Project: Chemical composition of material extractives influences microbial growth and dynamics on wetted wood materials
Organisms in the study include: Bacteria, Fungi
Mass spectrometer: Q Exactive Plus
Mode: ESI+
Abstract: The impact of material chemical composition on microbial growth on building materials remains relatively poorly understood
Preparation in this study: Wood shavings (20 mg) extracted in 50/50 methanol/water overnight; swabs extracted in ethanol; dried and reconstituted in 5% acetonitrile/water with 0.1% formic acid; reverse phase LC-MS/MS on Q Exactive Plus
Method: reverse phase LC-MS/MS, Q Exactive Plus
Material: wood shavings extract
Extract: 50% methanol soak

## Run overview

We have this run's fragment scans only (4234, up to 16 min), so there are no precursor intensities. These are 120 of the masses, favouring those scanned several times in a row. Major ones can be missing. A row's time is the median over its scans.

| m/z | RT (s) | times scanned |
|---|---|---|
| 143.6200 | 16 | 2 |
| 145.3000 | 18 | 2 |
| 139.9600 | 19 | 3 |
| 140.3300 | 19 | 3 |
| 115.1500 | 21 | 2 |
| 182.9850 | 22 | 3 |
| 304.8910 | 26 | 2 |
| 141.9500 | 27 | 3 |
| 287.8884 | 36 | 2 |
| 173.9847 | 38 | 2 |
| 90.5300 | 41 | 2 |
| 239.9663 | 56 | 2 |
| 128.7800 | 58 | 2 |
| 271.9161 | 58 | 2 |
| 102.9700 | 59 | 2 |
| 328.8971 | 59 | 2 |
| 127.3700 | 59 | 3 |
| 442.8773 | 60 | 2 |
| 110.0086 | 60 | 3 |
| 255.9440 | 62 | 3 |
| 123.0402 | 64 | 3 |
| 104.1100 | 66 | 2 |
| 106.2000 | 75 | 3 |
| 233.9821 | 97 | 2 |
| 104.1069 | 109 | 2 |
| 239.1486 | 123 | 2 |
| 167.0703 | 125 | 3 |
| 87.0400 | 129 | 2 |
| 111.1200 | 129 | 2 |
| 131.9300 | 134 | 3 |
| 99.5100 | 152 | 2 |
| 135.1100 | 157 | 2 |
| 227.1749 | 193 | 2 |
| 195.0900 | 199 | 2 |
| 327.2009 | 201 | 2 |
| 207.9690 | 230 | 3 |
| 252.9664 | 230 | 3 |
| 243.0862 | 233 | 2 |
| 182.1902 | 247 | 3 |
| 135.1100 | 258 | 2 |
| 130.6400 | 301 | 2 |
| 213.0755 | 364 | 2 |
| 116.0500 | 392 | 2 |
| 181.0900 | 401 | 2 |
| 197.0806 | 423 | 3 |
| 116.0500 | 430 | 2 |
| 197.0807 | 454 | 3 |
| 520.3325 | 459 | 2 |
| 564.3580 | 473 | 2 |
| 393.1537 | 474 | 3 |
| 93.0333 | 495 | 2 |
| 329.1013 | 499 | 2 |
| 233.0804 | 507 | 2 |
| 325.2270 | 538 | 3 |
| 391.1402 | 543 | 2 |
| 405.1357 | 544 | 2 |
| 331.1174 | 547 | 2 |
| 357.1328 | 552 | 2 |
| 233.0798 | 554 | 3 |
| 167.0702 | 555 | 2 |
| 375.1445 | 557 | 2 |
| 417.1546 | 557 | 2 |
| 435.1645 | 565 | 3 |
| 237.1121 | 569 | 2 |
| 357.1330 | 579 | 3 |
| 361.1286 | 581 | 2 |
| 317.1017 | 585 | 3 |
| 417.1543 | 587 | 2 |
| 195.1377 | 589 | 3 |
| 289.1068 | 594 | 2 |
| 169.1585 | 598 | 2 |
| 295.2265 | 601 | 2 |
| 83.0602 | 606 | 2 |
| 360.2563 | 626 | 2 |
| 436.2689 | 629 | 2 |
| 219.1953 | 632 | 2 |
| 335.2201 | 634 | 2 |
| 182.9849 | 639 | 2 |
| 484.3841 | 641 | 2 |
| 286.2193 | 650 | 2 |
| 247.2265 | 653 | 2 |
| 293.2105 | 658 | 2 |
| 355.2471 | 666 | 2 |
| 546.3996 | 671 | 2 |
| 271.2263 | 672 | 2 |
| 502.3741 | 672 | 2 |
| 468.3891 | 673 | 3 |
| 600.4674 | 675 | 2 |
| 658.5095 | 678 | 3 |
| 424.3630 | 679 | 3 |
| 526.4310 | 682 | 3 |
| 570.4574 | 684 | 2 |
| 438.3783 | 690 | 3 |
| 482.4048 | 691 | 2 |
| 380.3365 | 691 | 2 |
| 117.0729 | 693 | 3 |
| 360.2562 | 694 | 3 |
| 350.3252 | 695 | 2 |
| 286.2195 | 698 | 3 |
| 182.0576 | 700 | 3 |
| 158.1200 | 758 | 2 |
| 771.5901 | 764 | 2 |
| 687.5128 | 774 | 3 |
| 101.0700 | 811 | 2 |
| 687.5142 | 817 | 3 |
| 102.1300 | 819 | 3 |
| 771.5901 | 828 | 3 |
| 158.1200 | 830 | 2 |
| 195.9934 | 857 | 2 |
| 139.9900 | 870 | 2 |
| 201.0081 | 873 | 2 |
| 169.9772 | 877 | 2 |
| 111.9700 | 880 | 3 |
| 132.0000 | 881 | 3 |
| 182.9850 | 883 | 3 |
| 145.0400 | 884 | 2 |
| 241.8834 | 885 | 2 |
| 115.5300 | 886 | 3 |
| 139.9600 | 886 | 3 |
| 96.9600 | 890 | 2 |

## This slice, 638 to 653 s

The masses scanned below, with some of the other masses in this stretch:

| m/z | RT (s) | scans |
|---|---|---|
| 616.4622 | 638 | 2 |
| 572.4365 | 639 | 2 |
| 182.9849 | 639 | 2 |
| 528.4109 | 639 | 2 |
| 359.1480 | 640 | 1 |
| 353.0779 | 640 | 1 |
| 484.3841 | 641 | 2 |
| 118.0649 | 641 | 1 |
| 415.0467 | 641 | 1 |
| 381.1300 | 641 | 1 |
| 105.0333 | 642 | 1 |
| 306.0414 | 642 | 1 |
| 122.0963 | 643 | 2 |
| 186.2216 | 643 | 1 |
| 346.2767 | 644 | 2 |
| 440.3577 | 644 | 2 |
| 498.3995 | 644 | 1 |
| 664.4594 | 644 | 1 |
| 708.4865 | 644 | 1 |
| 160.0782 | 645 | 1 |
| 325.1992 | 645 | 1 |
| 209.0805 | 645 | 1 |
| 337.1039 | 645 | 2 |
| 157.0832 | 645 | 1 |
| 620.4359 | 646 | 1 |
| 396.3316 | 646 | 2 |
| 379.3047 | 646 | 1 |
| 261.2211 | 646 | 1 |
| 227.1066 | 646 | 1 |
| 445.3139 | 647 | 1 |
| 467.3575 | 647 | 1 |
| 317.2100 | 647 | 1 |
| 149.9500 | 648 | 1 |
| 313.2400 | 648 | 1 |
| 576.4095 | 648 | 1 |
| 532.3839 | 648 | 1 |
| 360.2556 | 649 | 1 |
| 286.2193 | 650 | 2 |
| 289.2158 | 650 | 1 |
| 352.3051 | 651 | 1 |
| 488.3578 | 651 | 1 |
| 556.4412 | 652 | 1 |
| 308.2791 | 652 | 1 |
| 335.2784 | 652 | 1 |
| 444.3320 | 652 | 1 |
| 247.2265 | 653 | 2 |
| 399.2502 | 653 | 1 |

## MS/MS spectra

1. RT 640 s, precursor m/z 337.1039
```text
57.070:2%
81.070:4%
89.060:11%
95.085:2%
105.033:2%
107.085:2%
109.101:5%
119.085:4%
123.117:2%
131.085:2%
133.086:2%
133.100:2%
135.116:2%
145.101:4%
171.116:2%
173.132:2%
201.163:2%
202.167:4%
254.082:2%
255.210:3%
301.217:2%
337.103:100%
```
Ion formula probably C18H18NaO5+. This ion alone may not settle the call. (p = 0.52).
Annotated peaks:
337.103 C18H18NaO5+ precursor
171.116 C13H15+
145.101 C11H13+
135.116 C10H15+
133.100 C10H13+
131.085 C10H11+
119.085 C9H11+
109.101 C8H13+
107.085 C8H11+
105.033 C7H5O+
95.085 C7H11+
81.070 C6H9+
57.070 C4H9+

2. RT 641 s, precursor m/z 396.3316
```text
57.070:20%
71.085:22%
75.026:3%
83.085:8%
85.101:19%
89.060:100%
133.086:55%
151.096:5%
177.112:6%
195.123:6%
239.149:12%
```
Tentatively 2-[2-[2-[2-(2-decoxyethoxy)ethoxy]ethoxy]ethoxy]ethanol, CCCCCCCCCCOCCOCCOCCOCCOCCO or a related isomer (C20H42O6, [M+NH4]+). (p = 0.51). Likely class: Organooxygen compounds.
Annotated peaks:
239.149 C10H23O6+
195.123 C8H19O5+
177.112 C8H17O4+
151.096 C6H15O4+
133.086 C6H13O3+
89.060 C4H9O2+
85.101 C6H13+
83.085 C6H11+
71.085 C5H11+
57.070 C4H9+

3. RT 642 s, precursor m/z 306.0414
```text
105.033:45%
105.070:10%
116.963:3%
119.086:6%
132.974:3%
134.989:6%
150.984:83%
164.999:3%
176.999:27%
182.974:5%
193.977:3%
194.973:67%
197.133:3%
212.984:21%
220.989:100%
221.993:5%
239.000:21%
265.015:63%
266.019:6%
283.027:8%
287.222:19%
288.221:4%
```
Probably not a sample metabolite as such: iron adduct ion, FeC13H16NO4+. (p = 0.60)

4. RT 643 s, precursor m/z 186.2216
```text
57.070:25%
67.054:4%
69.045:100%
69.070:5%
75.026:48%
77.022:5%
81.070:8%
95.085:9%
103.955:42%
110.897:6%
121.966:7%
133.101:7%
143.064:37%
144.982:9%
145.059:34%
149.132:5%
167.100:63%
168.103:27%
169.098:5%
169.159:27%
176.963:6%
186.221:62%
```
Ion formula probably C12H28N+. This scan alone may not settle the call. Much of the strong signal is not assigned to this ion.

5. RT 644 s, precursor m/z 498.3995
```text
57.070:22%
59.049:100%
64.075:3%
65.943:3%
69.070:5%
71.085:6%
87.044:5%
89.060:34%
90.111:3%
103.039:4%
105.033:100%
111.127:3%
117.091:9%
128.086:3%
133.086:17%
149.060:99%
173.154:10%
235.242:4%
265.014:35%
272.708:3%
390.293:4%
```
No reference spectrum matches. Formula: undetermined. By mass alone: 89.060 C4H9O2+, 71.085 C5H11+, 69.070 C5H9+, 59.049 C3H7O+, 57.070 C4H9+. Commonly read as 89.060 (polyethylene glycol unit), though other structures fit.

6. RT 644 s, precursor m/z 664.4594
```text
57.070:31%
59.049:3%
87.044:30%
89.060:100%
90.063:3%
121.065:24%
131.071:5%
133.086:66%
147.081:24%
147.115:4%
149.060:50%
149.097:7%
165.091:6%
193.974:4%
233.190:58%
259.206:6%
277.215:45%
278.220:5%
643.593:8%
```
Ion C34H66NO11+, likely [M+NH4]+ of C34H62O11; structure open. (p = 0.95).
Ranked candidates for C34H62O11 [M+NH4]+:
Oxtoxynol-10, CC(C)(C)CC(C)(C)c1ccc(OCCOCCOCCOCCOCCOCCOCCOCCOCCOCCO)cc1 (48%)
CCCCCCCCc1ccc(OCCOCCOCCOCCOCCOCCOCCOCCOCCOCCO)cc1 (10%)
none of these (42%)
Annotated peaks:
277.215 C18H29O2+
259.206 C18H27O+
233.190 C16H25O+
165.091 C10H13O2+
149.097 C10H13O+
149.060 C9H9O2+
147.115 C11H15+
147.081 C10H11O+
133.086 C6H13O3+
131.071 C6H11O3+
121.065 C8H9O+
89.060 C4H9O2+
87.044 C4H7O2+
57.070 C4H9+

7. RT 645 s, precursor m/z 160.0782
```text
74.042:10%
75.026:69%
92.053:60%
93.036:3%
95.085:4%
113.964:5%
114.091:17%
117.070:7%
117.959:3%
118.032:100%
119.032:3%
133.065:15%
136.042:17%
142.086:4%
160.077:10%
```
Ion formula probably C7H14NOS+. (p = 0.57).
Annotated peaks:
160.077 C7H14NOS+ precursor
118.032 C4H8NOS+ loss of C3H6
114.091 C6H12NO+ loss of CH2S
92.053 C3H10NS+ loss of C4H4O
75.026 C3H7S+ loss of C4H7NO

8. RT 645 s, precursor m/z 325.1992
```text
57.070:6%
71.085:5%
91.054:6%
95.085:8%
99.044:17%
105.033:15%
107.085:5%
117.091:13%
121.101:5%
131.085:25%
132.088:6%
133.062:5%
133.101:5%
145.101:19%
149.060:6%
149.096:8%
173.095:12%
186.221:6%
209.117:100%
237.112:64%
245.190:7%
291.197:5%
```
Ion formula probably C18H29O5+. This scan alone may not settle the call. (p = 0.70).
Annotated peaks:
245.190 C17H25O+ loss of CH4O4
237.112 C13H17O4+ loss of C5H12O
209.117 C12H17O3+
173.095 C12H13O+
149.096 C10H13O+
149.060 C9H9O2+
145.101 C11H13+
133.101 C10H13+
131.085 C10H11+
121.101 C9H13+
117.091 C6H13O2+
107.085 C8H11+
105.033 C7H5O+
99.044 C5H7O2+
95.085 C7H11+
91.054 C7H7+
71.085 C5H11+
57.070 C4H9+

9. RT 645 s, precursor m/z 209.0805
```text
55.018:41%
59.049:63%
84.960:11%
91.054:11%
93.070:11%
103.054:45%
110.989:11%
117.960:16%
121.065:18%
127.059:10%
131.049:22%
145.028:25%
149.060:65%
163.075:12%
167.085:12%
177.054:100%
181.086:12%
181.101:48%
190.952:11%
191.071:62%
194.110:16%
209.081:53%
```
Composition C11H13O4+; not identified further. (p = 0.92). Likely class: Phenols. This scan alone may not settle the call.
Annotated peaks:
209.081 C11H13O4+ precursor
191.071 C11H11O3+ loss of H2O
181.086 C10H13O3+ loss of CO
177.054 C10H9O3+ loss of CH4O
163.075 C10H11O2+ loss of CH2O2
149.060 C9H9O2+ loss of C2H4O2
145.028 C9H5O2+
131.049 C9H7O+ loss of C2H6O3
121.065 C8H9O+ loss of C3H4O3
103.054 C8H7+
93.070 C7H9+
91.054 C7H7+
59.049 C3H7O+
55.018 C3H3O+

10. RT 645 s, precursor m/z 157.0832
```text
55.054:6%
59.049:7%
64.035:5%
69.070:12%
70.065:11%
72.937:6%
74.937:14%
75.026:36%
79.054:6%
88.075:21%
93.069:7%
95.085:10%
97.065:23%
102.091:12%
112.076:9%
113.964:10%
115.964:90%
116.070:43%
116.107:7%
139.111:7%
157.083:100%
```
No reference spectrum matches. Formula: undetermined. By mass alone: 116.070 C5H10NO2+, 88.075 C4H10NO+, 59.049 C3H7O+.

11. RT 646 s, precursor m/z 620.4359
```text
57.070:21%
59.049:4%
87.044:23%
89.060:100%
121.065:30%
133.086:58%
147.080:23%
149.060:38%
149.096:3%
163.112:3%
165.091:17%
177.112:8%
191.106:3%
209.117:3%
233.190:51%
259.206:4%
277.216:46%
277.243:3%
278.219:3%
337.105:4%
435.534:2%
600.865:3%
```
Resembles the [M+NH4]+ spectrum of Nonoxynol-9 (CCCCCCCCCc1ccc(OCCOCCOCCOCCOCCOCCOCCOCCOCCO)cc1, m/z 634.4525); the precursor differs by -CH2. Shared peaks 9, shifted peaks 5. So [M+NH4]+ of C32H58O10. The formula is firmer than the structure.
Annotated peaks:
277.216 C18H29O2+
259.206 C18H27O+
233.190 C16H25O+
209.117 C12H17O3+
191.106 C12H15O2+
177.112 C8H17O4+
165.091 C10H13O2+
163.112 C11H15O+
149.096 C10H13O+
147.080 C10H11O+
133.086 C6H13O3+
121.065 C8H9O+
89.060 C4H9O2+
87.044 C4H7O2+
57.070 C4H9+

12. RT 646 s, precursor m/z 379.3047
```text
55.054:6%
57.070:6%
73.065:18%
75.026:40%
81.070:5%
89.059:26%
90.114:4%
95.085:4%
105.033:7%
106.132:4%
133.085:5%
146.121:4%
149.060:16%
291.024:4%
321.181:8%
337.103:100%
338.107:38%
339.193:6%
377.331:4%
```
Ion formula probably C20H43O6+. This ion alone may not settle the call. Much of the strong signal is not assigned to this ion.

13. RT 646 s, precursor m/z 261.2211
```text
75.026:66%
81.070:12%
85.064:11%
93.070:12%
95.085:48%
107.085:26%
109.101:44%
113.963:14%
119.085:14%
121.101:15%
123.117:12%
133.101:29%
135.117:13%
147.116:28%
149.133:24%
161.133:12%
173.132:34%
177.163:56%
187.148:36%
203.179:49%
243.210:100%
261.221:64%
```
Composition C18H29O+; not identified further. (p = 1.00).
Annotated peaks:
261.221 C18H29O+ precursor
243.210 C18H27+ loss of H2O
203.179 C15H23+ loss of C3H6O
187.148 C14H19+ loss of C4H10O
177.163 C13H21+ loss of C5H8O
173.132 C13H17+ loss of C5H12O
161.133 C12H17+
149.133 C11H17+
147.116 C11H15+
135.117 C10H15+
133.101 C10H13+
123.117 C9H15+
121.101 C9H13+
119.085 C9H11+
109.101 C8H13+
107.085 C8H11+
95.085 C7H11+
93.070 C7H9+
85.064 C5H9O+
81.070 C6H9+

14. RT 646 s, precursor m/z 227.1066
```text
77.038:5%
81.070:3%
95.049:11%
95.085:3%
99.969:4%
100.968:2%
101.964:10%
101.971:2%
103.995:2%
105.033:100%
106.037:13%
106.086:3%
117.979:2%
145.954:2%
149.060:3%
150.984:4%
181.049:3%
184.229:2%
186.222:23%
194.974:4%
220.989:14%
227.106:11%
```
Ion C15H15O2+, likely [M+H]+ of C15H14O2; structure open. (p = 0.96).
Annotated peaks:
227.106 C15H15O2+ precursor
105.033 C7H5O+
95.049 C6H7O+
77.038 C6H5+

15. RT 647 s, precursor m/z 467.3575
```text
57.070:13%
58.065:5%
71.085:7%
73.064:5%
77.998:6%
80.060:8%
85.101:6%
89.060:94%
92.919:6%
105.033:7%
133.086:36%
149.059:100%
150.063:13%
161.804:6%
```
Composition C24H51O8+; not identified further. This ion alone may not settle the call. (p = 0.95).
Annotated peaks:
149.059 C9H9O2+
133.086 C6H13O3+
105.033 C7H5O+
89.060 C4H9O2+
85.101 C6H13+
73.064 C4H9O+
71.085 C5H11+
57.070 C4H9+

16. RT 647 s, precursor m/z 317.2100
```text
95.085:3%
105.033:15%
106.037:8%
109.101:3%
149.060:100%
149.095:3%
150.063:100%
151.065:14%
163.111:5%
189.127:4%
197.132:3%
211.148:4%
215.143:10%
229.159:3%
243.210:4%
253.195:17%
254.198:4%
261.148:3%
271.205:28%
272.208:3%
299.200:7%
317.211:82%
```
Ion C20H29O3+, likely [M+H]+ of C20H28O3; structure open. (p = 0.72).
Annotated peaks:
317.211 C20H29O3+ precursor
299.200 C20H27O2+ loss of H2O
271.205 C19H27O+ loss of CH2O2
253.195 C19H25+ loss of CH2O2 + H2O
243.210 C18H27+ loss of C2H2O3
215.143 C15H19O+
189.127 C13H17O+
163.111 C11H15O+
149.060 C9H9O2+
105.033 C7H5O+

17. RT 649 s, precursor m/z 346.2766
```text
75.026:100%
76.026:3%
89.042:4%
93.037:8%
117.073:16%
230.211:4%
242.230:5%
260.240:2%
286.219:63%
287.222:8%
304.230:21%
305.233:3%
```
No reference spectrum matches. Tentative formulas, best first: C19H40NO2S+ 0.26. Losses from the precursor: C3H6 to 304.230.

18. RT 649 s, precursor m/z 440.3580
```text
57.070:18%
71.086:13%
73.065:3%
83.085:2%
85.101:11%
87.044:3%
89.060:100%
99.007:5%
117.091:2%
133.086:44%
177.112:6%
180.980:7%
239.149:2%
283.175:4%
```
Tentatively CCCCCCCCCCOCCOCCOCCOCCOCCOCCO or a related isomer (C22H46O7, [M+NH4]+). (p = 0.63). Likely class: Organooxygen compounds.
Annotated peaks:
177.112 C8H17O4+
133.086 C6H13O3+
99.007 C4H3O3+
89.060 C4H9O2+
85.101 C6H13+
71.086 C5H11+
57.070 C4H9+

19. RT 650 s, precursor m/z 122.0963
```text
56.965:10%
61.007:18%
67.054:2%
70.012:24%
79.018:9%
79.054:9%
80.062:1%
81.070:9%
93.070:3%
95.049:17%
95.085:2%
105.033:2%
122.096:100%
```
Ion formula probably C8H12N+. This ion alone may not settle the call.

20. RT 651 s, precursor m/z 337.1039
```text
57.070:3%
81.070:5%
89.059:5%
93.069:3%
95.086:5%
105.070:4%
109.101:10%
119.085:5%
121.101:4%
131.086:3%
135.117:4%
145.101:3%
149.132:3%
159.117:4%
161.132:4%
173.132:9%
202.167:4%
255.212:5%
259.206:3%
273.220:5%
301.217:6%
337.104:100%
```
Ion formula probably C18H18NaO5+. (p = 0.69).
Annotated peaks:
337.104 C18H18NaO5+ precursor
159.117 C12H15+
145.101 C11H13+
135.117 C10H15+
131.086 C10H11+
121.101 C9H13+
119.085 C9H11+
109.101 C8H13+
105.070 C8H9+
95.086 C7H11+
93.069 C7H9+
81.070 C6H9+
57.070 C4H9+

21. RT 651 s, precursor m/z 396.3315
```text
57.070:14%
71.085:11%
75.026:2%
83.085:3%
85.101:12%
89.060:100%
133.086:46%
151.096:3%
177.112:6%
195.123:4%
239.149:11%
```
Tentatively 2-[2-[2-[2-(2-decoxyethoxy)ethoxy]ethoxy]ethoxy]ethanol, CCCCCCCCCCOCCOCCOCCOCCOCCO or a related isomer (C20H42O6, [M+NH4]+). (p = 0.52).
Annotated peaks:
239.149 C10H23O6+
195.123 C8H19O5+
177.112 C8H17O4+
133.086 C6H13O3+
89.060 C4H9O2+
85.101 C6H13+
71.085 C5H11+
57.070 C4H9+

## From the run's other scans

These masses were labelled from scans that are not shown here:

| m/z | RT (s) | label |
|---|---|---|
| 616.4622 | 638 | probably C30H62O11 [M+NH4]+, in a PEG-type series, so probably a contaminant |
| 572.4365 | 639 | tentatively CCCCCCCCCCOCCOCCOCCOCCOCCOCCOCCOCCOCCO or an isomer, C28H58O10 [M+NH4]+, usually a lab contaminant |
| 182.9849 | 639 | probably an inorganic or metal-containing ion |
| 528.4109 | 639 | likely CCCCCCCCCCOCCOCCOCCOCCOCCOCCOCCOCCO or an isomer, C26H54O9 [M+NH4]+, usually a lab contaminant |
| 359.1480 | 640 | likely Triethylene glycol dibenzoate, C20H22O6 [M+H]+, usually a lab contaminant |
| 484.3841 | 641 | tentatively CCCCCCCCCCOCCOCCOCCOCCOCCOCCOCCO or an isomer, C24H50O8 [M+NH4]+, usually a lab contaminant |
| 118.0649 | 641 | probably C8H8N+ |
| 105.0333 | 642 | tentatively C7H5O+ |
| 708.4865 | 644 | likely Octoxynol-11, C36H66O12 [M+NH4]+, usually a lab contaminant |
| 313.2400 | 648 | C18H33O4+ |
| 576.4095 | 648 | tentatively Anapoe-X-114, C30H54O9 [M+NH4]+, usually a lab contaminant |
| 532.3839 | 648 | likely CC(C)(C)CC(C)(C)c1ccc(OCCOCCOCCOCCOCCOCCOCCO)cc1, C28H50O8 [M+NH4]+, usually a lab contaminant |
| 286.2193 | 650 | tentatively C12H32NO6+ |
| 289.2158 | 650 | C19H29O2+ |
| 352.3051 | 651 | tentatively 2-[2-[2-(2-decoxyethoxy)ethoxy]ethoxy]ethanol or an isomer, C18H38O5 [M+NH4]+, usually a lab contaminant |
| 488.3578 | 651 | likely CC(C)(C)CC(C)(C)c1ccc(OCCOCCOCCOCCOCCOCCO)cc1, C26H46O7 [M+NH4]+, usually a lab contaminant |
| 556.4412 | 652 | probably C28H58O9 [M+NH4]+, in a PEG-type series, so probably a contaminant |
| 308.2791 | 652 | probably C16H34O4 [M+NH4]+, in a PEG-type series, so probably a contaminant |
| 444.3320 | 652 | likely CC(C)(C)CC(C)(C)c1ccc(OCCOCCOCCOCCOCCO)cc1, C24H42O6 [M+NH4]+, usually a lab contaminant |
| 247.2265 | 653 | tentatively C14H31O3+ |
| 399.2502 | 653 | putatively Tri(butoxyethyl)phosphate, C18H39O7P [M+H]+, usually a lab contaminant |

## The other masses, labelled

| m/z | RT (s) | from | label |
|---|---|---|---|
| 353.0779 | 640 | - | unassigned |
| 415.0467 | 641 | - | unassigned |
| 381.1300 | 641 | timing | probably [M+Na]+ of the molecule that gives 359.1480 (likely Triethylene glycol dibenzoate), usually a lab contaminant |
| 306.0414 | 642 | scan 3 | probably an iron adduct ion |
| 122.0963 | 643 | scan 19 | tentatively C8H12N+ |
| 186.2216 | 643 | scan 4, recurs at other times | tentatively C12H28N+ (the spectrum may be mixed) (perhaps background, or a peak's tail) |
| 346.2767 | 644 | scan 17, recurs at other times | unassigned (perhaps background, or a peak's tail) |
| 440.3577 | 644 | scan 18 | tentatively CCCCCCCCCCOCCOCCOCCOCCOCCOCCO or an isomer, C22H46O7 [M+NH4]+, usually a lab contaminant |
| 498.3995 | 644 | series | likely a PEG-type polymer or detergent, in a series 44.026 Da apart in neutral mass |
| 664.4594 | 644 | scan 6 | probably C34H62O11 [M+NH4]+, in a PEG-type series, so probably a contaminant |
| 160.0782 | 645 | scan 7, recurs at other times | tentatively C7H14NOS+ (perhaps background, or a peak's tail) |
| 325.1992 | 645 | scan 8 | tentatively C18H29O5+ |
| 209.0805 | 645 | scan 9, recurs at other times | probably C11H13O4+ (perhaps background, or a peak's tail) |
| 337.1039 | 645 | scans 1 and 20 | tentatively C18H18NaO5+ |
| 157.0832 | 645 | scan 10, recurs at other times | unassigned (perhaps background, or a peak's tail) |
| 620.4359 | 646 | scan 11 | probably C32H58O10 [M+NH4]+, in a PEG-type series, so probably a contaminant |
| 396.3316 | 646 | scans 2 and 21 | tentatively 2-[2-[2-[2-(2-decoxyethoxy)ethoxy]ethoxy]ethoxy]ethanol or an isomer, C20H42O6 [M+NH4]+, usually a lab contaminant |
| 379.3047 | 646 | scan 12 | tentatively C20H43O6+ (the spectrum may be mixed) |
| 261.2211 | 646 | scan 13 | C18H29O+ |
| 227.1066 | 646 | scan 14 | probably C15H14O2 [M+H]+ |
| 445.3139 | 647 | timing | probably [M+Na]+ of the molecule that gives 440.3577 (tentatively CCCCCCCCCCOCCOCCOCCOCCOCCOCCO or an isomer), usually a lab contaminant |
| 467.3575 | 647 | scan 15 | probably C24H51O8+ |
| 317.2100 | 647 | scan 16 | probably C20H28O3 [M+H]+ |
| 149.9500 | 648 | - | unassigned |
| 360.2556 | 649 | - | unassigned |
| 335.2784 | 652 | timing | probably [M+H]+ of the molecule that gives 352.3051 (C18H38O5), usually a lab contaminant |

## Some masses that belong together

- At 640 s, 2 masses probably come from one molecule, likely Triethylene glycol dibenzoate (C20H22O6), usually a lab contaminant: 359.1480 [M+H]+ and 381.1300 [M+Na]+.
- At 644 s, 2 masses probably come from one molecule, tentatively CCCCCCCCCCOCCOCCOCCOCCOCCOCCO or an isomer (C22H46O7), usually a lab contaminant: 440.3577 [M+NH4]+ and 445.3139 [M+Na]+.
- At 651 s, 2 masses probably come from one molecule, tentatively 2-[2-[2-(2-decoxyethoxy)ethoxy]ethoxy]ethanol or an isomer (C18H38O5), usually a lab contaminant: 352.3051 [M+NH4]+ and 335.2784 [M+H]+.